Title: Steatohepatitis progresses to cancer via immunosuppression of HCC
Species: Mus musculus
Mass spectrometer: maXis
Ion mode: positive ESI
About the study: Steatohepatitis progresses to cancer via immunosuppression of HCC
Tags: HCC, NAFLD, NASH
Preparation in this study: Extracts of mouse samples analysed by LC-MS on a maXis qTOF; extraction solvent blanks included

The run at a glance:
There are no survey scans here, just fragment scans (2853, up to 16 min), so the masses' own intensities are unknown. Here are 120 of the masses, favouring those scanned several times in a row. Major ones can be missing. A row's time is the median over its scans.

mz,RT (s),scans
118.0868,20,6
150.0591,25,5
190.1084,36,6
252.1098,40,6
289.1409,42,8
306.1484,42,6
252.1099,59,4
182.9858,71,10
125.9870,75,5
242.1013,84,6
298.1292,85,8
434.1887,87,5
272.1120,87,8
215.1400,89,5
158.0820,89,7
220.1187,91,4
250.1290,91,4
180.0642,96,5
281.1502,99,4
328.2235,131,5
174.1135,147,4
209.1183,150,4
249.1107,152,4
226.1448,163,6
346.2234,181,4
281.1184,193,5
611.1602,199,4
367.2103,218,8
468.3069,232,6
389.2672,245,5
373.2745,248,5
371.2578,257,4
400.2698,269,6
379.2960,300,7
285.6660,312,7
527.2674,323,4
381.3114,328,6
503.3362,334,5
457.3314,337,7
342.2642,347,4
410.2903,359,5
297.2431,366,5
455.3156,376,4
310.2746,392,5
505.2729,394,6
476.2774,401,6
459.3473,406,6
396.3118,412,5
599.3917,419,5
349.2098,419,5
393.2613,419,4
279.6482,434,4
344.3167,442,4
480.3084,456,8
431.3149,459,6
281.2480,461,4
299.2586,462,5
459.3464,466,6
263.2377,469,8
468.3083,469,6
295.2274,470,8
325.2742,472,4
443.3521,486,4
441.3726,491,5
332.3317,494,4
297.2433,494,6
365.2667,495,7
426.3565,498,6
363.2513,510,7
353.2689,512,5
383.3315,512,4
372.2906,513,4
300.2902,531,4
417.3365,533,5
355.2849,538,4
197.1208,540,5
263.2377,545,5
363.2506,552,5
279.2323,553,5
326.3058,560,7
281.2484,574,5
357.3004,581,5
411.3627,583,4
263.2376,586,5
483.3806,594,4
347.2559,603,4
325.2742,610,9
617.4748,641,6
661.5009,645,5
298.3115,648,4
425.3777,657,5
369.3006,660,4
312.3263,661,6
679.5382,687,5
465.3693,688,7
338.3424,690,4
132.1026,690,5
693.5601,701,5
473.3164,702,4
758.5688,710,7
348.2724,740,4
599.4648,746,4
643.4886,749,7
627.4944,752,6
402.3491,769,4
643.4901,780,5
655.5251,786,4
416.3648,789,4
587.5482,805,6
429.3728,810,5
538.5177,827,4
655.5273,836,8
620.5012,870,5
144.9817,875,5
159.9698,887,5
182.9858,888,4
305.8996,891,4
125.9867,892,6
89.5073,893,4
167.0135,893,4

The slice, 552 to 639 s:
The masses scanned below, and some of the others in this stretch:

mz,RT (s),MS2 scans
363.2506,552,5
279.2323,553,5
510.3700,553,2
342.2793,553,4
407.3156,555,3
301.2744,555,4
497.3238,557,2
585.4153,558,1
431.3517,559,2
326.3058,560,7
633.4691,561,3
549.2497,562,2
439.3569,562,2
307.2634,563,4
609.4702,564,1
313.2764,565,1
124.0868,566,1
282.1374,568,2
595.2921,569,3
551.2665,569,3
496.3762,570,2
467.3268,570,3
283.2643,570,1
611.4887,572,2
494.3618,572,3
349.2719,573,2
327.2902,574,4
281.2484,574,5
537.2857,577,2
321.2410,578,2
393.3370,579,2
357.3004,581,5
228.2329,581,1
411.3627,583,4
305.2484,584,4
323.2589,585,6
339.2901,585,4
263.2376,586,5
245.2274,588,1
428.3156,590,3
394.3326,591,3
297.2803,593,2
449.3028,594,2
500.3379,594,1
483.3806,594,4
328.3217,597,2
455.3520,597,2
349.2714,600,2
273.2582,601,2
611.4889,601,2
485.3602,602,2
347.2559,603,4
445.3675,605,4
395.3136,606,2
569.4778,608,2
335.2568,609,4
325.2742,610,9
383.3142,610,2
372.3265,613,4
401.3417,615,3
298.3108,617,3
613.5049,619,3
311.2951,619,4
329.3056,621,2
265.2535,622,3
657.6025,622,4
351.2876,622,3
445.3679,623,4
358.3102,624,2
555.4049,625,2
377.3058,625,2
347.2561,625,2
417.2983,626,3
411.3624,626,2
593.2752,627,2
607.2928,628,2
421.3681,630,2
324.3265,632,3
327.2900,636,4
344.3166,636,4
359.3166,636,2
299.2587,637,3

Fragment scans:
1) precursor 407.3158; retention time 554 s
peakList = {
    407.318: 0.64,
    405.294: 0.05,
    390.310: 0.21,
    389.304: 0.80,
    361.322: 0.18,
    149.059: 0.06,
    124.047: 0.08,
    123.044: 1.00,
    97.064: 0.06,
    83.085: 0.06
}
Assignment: Composition C25H43O4+; not identified further. This scan alone may not settle the call. (p = 0.96).
Assigned peaks:
83.085 = C6H11+
123.044 = C7H7O2+
149.059 = C9H9O2+
389.304 = C25H41O3+ loss of H2O
407.318 = C25H43O4+ (precursor)

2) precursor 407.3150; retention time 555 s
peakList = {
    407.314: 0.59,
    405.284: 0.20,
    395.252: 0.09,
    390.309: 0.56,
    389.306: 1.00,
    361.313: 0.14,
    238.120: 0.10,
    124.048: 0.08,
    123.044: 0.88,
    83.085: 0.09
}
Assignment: C25H43O4+; most likely C25H42O4 as [M+H]+. No structure assigned. (p = 0.83).
Assigned peaks:
83.085 = C6H11+
123.044 = C7H7O2+
389.306 = C25H41O3+ loss of H2O
407.314 = C25H43O4+ (precursor)

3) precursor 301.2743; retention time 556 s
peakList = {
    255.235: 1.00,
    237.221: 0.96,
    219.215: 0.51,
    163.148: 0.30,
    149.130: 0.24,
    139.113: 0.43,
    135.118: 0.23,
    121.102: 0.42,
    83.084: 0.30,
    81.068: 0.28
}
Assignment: Composition C18H37O3+; not identified further. This scan alone may not settle the call. Much of the strong signal is not assigned to this ion.

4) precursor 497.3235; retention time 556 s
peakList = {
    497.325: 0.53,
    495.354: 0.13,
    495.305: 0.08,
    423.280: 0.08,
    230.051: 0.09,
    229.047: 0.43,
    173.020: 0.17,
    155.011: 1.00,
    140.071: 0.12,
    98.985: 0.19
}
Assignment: A weak lead: LPG O-18:1, C24H49O8P, [M+H]+. (p = 0.62).
Assigned peaks:
98.985 = H4O4P+
155.011 = C3H8O5P+
173.020 = C3H10O6P+
229.047 = C6H14O7P+
497.325 = C24H50O8P+ (precursor)

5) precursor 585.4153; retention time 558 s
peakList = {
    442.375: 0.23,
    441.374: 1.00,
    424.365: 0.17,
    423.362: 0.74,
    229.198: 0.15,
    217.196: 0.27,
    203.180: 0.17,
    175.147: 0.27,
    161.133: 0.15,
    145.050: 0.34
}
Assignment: Best ion formula, uncertain: C36H57O6+. (p = 0.86).
Assigned peaks:
145.050 = C6H9O4+
161.133 = C12H17+
203.180 = C15H23+
217.196 = C16H25+
423.362 = C30H47O+
441.374 = C30H49O2+

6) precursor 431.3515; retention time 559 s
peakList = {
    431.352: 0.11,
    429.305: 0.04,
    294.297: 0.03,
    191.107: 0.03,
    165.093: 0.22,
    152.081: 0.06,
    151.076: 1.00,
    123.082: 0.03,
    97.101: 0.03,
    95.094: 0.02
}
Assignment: C28H47O3+; most likely C28H46O3 as [M+H]+. No structure assigned. (p = 0.79). Likely class: Prenol lipids. This scan alone may not settle the call.
Ranked candidates for C28H46O3 [M+H]+:
Cc1c(O)cc2c(c1C)OC(C)(C(=O)CCC(C)CCCC(C)CCCC(C)C)CC2 (in silico) (7%)
Cc1c(O)cc2c(c1C)OC(C)(CCCC(C)CCCC(C)CCCC(C)C)CC2=O (4%)
none of these (89%)
Assigned peaks:
151.076 = C9H11O2+
431.352 = C28H47O3+ (precursor)

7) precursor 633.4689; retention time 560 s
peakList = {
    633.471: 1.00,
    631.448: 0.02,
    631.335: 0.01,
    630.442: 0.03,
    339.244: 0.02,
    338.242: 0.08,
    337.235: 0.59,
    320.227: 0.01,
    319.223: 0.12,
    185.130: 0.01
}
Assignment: Best ion formula, uncertain: C36H66NaO7+. (p = 0.71).
Ranked candidates for C36H66O7 [M+Na]+:
CCCCCC=CCC(O)C(O)CCCCCCCC(=O)OC(CCCCCCCC(=O)O)C(O)CC=CCCCCC (in silico) (6%)
CCCCCC=CCC(O)C(O)CCCCCCCC(=O)OC(CC=CCCCCC)C(O)CCCCCCCC(=O)O (in silico) (3%)
CCCCCCC(O)CC=CCCCCCCC(O)C(=O)OC(CCCCCCC=CCC(O)CCCCCC)C(=O)O (in silico) (3%)
none of these (88%)
Assigned peaks:
337.235 = C18H34NaO4+
633.471 = C36H66NaO7+ (precursor)

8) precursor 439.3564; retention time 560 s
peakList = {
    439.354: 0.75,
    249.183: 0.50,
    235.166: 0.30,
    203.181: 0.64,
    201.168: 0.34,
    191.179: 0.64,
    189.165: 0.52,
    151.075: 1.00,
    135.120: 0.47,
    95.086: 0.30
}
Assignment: By mass alone: 95.086 C7H11+.

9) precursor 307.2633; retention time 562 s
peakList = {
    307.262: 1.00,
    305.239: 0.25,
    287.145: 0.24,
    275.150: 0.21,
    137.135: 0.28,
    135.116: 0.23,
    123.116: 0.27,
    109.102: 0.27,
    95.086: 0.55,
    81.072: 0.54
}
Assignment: Composition C20H35O2+; not identified further. Much of the strong signal is not assigned to this ion.

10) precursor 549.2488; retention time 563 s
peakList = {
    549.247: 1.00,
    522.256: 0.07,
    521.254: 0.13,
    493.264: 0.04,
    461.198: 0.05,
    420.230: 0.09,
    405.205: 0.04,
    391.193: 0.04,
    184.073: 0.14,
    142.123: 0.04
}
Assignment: Neutral losses: CO to 521.254. By mass alone: 142.123 C8H16NO+.

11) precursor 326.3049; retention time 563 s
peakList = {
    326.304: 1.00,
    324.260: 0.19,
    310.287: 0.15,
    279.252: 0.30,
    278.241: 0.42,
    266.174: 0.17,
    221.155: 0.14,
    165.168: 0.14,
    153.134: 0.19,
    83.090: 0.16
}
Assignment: Best ion formula, uncertain: C20H40NO2+. Much of the strong signal is not assigned to this ion.

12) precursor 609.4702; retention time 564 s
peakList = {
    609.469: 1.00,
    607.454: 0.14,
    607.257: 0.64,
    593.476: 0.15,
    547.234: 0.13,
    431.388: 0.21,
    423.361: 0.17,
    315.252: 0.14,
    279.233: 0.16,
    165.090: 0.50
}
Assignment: No confident match or formula.

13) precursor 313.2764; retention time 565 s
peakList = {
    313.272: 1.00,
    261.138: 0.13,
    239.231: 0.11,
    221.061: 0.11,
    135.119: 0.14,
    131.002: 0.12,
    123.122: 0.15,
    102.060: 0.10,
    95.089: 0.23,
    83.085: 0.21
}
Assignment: By mass alone: 83.085 C6H11+.

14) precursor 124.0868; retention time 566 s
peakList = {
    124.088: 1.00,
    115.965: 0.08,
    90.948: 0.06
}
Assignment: Composition C6H10N3+; not identified further. This scan alone may not settle the call.

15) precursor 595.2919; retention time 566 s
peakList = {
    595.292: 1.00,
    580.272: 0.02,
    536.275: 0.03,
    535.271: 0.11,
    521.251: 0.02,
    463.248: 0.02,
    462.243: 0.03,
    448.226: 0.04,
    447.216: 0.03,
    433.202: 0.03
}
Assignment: Best ion formula, uncertain: C35H39N4O5+. (p = 0.56).
Assigned peaks:
447.216 = C28H31O5+
535.271 = C33H35N4O3+ loss of C2H4O2
580.272 = C34H36N4O5+•
595.292 = C35H39N4O5+ (precursor)

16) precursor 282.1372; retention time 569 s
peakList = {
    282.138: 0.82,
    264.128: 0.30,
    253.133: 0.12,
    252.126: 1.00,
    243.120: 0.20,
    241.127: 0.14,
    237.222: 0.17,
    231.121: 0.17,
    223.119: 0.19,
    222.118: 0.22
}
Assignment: Tentative formulas, best first: C14H21ClN3O+, score 0.11; C11H24NO5S+, score 0.09. Neutral losses: H2O to 264.128, CH2O to 252.126.

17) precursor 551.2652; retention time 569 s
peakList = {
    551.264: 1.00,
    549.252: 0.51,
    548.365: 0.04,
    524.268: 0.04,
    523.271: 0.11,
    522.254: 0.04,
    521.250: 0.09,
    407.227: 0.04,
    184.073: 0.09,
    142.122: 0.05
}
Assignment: Best ion formula, uncertain: C33H35N4O4+.

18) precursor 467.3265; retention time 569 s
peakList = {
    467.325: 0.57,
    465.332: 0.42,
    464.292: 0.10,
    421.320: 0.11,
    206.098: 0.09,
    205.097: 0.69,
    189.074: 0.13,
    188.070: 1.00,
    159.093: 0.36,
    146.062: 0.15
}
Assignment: Likely the lipid FA 18:2 amide of tryptophan (C29H42N2O3, [M+H]+). This scan alone may not settle the call. (p = 0.70).
Assigned peaks:
159.093 = C10H11N2+
188.070 = C11H10NO2+
205.097 = C11H13N2O2+
421.320 = C28H41N2O+ loss of CH2O2
467.325 = C29H43N2O3+ (precursor)

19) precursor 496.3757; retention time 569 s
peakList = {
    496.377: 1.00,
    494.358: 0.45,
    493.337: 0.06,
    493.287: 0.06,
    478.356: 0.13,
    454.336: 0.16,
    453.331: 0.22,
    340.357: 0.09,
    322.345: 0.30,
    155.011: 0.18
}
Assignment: Best ion formula, uncertain: C25H55NO6P+. This scan alone may not settle the call.

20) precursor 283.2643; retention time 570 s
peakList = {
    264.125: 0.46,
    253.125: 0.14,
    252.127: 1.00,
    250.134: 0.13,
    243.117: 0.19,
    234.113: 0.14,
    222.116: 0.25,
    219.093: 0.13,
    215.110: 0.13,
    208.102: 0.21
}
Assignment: Best ion formula, uncertain: C18H35O2+. This scan alone may not settle the call. Much of the strong signal is not assigned to this ion.

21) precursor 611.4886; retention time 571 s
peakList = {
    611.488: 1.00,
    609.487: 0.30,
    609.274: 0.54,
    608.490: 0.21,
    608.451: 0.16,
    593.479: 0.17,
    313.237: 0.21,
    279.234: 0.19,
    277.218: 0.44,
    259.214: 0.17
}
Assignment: Best ion formula, uncertain: C36H67O7+. This scan alone may not settle the call.

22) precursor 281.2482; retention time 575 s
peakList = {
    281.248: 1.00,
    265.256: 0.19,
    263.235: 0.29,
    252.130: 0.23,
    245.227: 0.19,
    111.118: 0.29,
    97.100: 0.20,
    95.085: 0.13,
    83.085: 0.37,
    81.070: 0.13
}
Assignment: Composition C18H33O2+; not identified further. This scan alone may not settle the call.

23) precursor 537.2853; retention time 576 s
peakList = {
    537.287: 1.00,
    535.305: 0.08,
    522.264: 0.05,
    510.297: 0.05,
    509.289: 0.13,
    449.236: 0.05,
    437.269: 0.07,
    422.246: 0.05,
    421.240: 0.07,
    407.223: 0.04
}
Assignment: C33H37N4O3+; most likely C33H36N4O3 as [M+H]+. No structure assigned. (p = 0.79). Likely class: Tetrapyrroles and derivatives.
Assigned peaks:
407.223 = C27H27N4+
421.240 = C28H29N4+
449.236 = C29H29N4O+ loss of C4H8O2
509.289 = C32H37N4O2+ loss of CO
522.264 = C32H34N4O3+•
537.287 = C33H37N4O3+ (precursor)

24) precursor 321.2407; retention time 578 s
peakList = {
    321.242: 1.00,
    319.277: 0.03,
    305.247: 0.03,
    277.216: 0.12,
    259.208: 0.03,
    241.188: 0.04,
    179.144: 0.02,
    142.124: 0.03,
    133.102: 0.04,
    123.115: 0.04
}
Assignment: Best ion formula, uncertain: C18H34NaO3+.

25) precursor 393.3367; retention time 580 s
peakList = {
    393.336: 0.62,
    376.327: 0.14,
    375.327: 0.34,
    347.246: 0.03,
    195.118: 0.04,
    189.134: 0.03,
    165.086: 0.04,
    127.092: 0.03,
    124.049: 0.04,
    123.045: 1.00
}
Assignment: C25H45O3+; most likely C25H44O3 as [M+H]+. No structure assigned. (p = 0.89).
Assigned peaks:
123.045 = C7H7O2+
375.327 = C25H43O2+ loss of H2O
393.336 = C25H45O3+ (precursor)

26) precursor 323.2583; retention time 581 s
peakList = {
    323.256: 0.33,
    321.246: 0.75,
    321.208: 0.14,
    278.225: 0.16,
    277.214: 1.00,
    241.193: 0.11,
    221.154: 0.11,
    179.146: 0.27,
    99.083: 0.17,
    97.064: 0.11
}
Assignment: Best ion formula, uncertain: C20H35O3+.

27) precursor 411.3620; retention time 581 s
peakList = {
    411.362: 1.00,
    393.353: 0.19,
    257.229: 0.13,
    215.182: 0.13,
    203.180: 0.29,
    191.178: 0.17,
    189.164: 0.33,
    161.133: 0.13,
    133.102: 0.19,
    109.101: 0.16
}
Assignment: C29H47O+; most likely C29H46O as [M+H]+. No structure assigned. (p = 0.84). Likely class: Prenol lipids.
Ranked candidates for C29H46O [M+H]+:
CC1(C)CCC2CCC3(C)C(=CCC4C5(C)CCC(=O)C(C)(C)C5CCC43C)C2C1 (29%)
CC1CCC2(C)CCC3(C)C(=CCC4C5(C)CCC(=O)C(C)C5CCC43C)C2C1C (3%)
none of these (68%)
Assigned peaks:
109.101 = C8H13+
133.102 = C10H13+
161.133 = C12H17+
189.164 = C14H21+
203.180 = C15H23+
393.353 = C29H45+ loss of H2O
411.362 = C29H47O+ (precursor)

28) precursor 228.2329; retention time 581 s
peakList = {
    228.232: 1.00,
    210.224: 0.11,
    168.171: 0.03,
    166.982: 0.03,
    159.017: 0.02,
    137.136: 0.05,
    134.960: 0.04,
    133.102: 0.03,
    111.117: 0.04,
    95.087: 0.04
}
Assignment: Best ion formula, uncertain: C14H30NO+. This scan alone may not settle the call.

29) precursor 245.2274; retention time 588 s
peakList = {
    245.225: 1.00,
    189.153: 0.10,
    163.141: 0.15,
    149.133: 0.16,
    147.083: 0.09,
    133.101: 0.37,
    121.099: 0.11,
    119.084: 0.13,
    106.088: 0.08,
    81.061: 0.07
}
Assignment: Best ion formula, uncertain: C18H29+. This ion alone may not settle the call.

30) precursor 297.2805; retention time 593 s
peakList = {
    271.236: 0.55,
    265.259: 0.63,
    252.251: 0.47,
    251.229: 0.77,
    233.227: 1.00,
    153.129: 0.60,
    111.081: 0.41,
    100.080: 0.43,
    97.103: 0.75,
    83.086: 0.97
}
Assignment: Composition C19H37O2+; not identified further. This scan alone may not settle the call. Much of the strong signal is not assigned to this ion.

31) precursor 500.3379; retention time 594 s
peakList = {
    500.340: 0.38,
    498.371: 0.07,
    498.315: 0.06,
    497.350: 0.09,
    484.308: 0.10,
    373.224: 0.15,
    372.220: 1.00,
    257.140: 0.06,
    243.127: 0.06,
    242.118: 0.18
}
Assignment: Best ion formula, uncertain: C30H46NO5+. (p = 0.59).
Assigned peaks:
242.118 = C15H16NO2+
257.140 = C13H21O5+
372.220 = C22H30NO4+
484.308 = C29H42NO5+ loss of CH4
500.340 = C30H46NO5+ (precursor)

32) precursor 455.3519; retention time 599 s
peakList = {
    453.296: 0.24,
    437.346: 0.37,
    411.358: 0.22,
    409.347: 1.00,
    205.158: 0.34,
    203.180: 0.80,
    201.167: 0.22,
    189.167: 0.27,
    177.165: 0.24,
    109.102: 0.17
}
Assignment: Composition C30H47O3+; not identified further.

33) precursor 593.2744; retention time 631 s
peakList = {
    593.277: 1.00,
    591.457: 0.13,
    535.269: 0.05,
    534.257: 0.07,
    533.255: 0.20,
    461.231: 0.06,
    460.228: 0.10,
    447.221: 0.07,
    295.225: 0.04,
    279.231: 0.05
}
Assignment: Best ion formula, uncertain: C32H42NaO9+. (p = 0.58).
Assigned peaks:
295.225 = C16H32NaO3+
460.228 = C29H32O5+•
461.231 = C27H34NaO5+
593.277 = C32H42NaO9+ (precursor)

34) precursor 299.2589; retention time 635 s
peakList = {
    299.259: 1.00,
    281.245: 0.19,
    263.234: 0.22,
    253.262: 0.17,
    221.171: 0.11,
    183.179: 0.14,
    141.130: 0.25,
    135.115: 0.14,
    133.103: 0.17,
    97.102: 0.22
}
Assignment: Best ion formula, uncertain: C18H35O3+.

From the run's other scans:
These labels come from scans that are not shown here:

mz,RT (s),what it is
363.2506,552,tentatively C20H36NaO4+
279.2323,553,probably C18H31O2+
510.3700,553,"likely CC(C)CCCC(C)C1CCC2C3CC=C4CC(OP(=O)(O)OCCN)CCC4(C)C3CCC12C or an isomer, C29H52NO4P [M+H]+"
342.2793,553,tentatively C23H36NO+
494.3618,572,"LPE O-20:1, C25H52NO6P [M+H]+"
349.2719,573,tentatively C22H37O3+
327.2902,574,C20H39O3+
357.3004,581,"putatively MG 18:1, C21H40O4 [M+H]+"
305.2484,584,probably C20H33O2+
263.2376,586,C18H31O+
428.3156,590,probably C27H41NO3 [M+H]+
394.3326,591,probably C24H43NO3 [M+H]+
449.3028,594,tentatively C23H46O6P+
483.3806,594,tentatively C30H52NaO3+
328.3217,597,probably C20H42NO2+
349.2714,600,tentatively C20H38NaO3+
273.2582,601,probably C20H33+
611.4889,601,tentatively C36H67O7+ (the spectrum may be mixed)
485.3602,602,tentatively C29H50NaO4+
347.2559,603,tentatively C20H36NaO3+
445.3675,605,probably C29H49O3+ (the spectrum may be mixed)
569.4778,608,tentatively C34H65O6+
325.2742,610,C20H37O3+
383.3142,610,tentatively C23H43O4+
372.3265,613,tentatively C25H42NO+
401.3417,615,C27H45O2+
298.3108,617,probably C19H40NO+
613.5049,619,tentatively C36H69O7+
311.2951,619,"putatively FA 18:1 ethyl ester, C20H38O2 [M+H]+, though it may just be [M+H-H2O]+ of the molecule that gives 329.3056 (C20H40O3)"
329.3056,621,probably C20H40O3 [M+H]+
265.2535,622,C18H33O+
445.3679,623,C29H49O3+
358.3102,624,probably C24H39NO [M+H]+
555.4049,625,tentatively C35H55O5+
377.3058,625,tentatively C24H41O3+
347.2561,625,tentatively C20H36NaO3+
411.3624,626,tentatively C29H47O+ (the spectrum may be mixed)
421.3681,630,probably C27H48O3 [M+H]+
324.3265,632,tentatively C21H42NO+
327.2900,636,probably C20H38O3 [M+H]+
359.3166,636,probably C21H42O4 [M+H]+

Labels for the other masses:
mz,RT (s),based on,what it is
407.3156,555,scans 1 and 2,probably C25H42O4 [M+H]+
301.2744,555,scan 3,probably C18H37O3+ (the spectrum may be mixed)
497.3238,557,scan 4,"tentatively LPG O-18:1, C24H49O8P [M+H]+"
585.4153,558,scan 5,tentatively C36H57O6+
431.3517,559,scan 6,probably C28H46O3 [M+H]+
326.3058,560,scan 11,tentatively C20H40NO2+ (the spectrum may be mixed)
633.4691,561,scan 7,tentatively C36H66NaO7+
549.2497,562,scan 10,no label
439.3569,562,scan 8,no label
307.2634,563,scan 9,probably C20H35O2+ (the spectrum may be mixed)
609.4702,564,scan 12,no label
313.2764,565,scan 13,no label
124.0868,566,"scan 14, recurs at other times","probably C6H10N3+ (perhaps background, or a peak's tail)"
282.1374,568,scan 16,no label
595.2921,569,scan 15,tentatively C35H39N4O5+
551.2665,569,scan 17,tentatively C33H35N4O4+
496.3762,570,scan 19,tentatively C25H55NO6P+
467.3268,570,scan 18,"likely FA 18:2 amide of tryptophan, C29H42N2O3 [M+H]+"
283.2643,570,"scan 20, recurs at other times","tentatively C18H35O2+ (the spectrum may be mixed) (perhaps background, or a peak's tail)"
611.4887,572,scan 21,tentatively C36H67O7+
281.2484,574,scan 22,probably C18H33O2+
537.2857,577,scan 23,probably C33H36N4O3 [M+H]+
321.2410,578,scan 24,tentatively C18H34NaO3+
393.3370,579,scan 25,probably C25H44O3 [M+H]+
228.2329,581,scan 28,tentatively C14H30NO+
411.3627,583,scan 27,probably C29H46O [M+H]+
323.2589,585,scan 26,tentatively C20H35O3+
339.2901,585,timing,probably [M+H-H2O]+ of the molecule that gives 357.3004 (putatively MG 18:1)
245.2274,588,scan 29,tentatively C18H29+
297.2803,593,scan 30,probably C19H37O2+ (the spectrum may be mixed)
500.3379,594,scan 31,tentatively C30H46NO5+
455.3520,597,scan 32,probably C30H47O3+
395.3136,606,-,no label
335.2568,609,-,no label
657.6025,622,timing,probably [2M+H]+ of the molecule that gives 329.3056 (C20H40O3)
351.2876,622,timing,probably [M+Na]+ of the molecule that gives 329.3056 (C20H40O3)
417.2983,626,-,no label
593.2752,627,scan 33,tentatively C32H42NaO9+
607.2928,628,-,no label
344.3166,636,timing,probably [M+NH4]+ of the molecule that gives 327.2900 (C20H38O3)
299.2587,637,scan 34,tentatively C18H35O3+

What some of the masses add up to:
- At 581 s, 2 masses probably come from one molecule, putatively MG 18:1 (C21H40O4): 357.3004 [M+H]+ and 339.2901 [M+H-H2O]+.
- At 621 s, 3 masses probably come from one molecule, C20H40O3: 329.3056 [M+H]+, 351.2876 [M+Na]+ and 657.6025 [2M+H]+.
- At 636 s, 2 masses probably come from one molecule, C20H38O3: 327.2900 [M+H]+ and 344.3166 [M+NH4]+.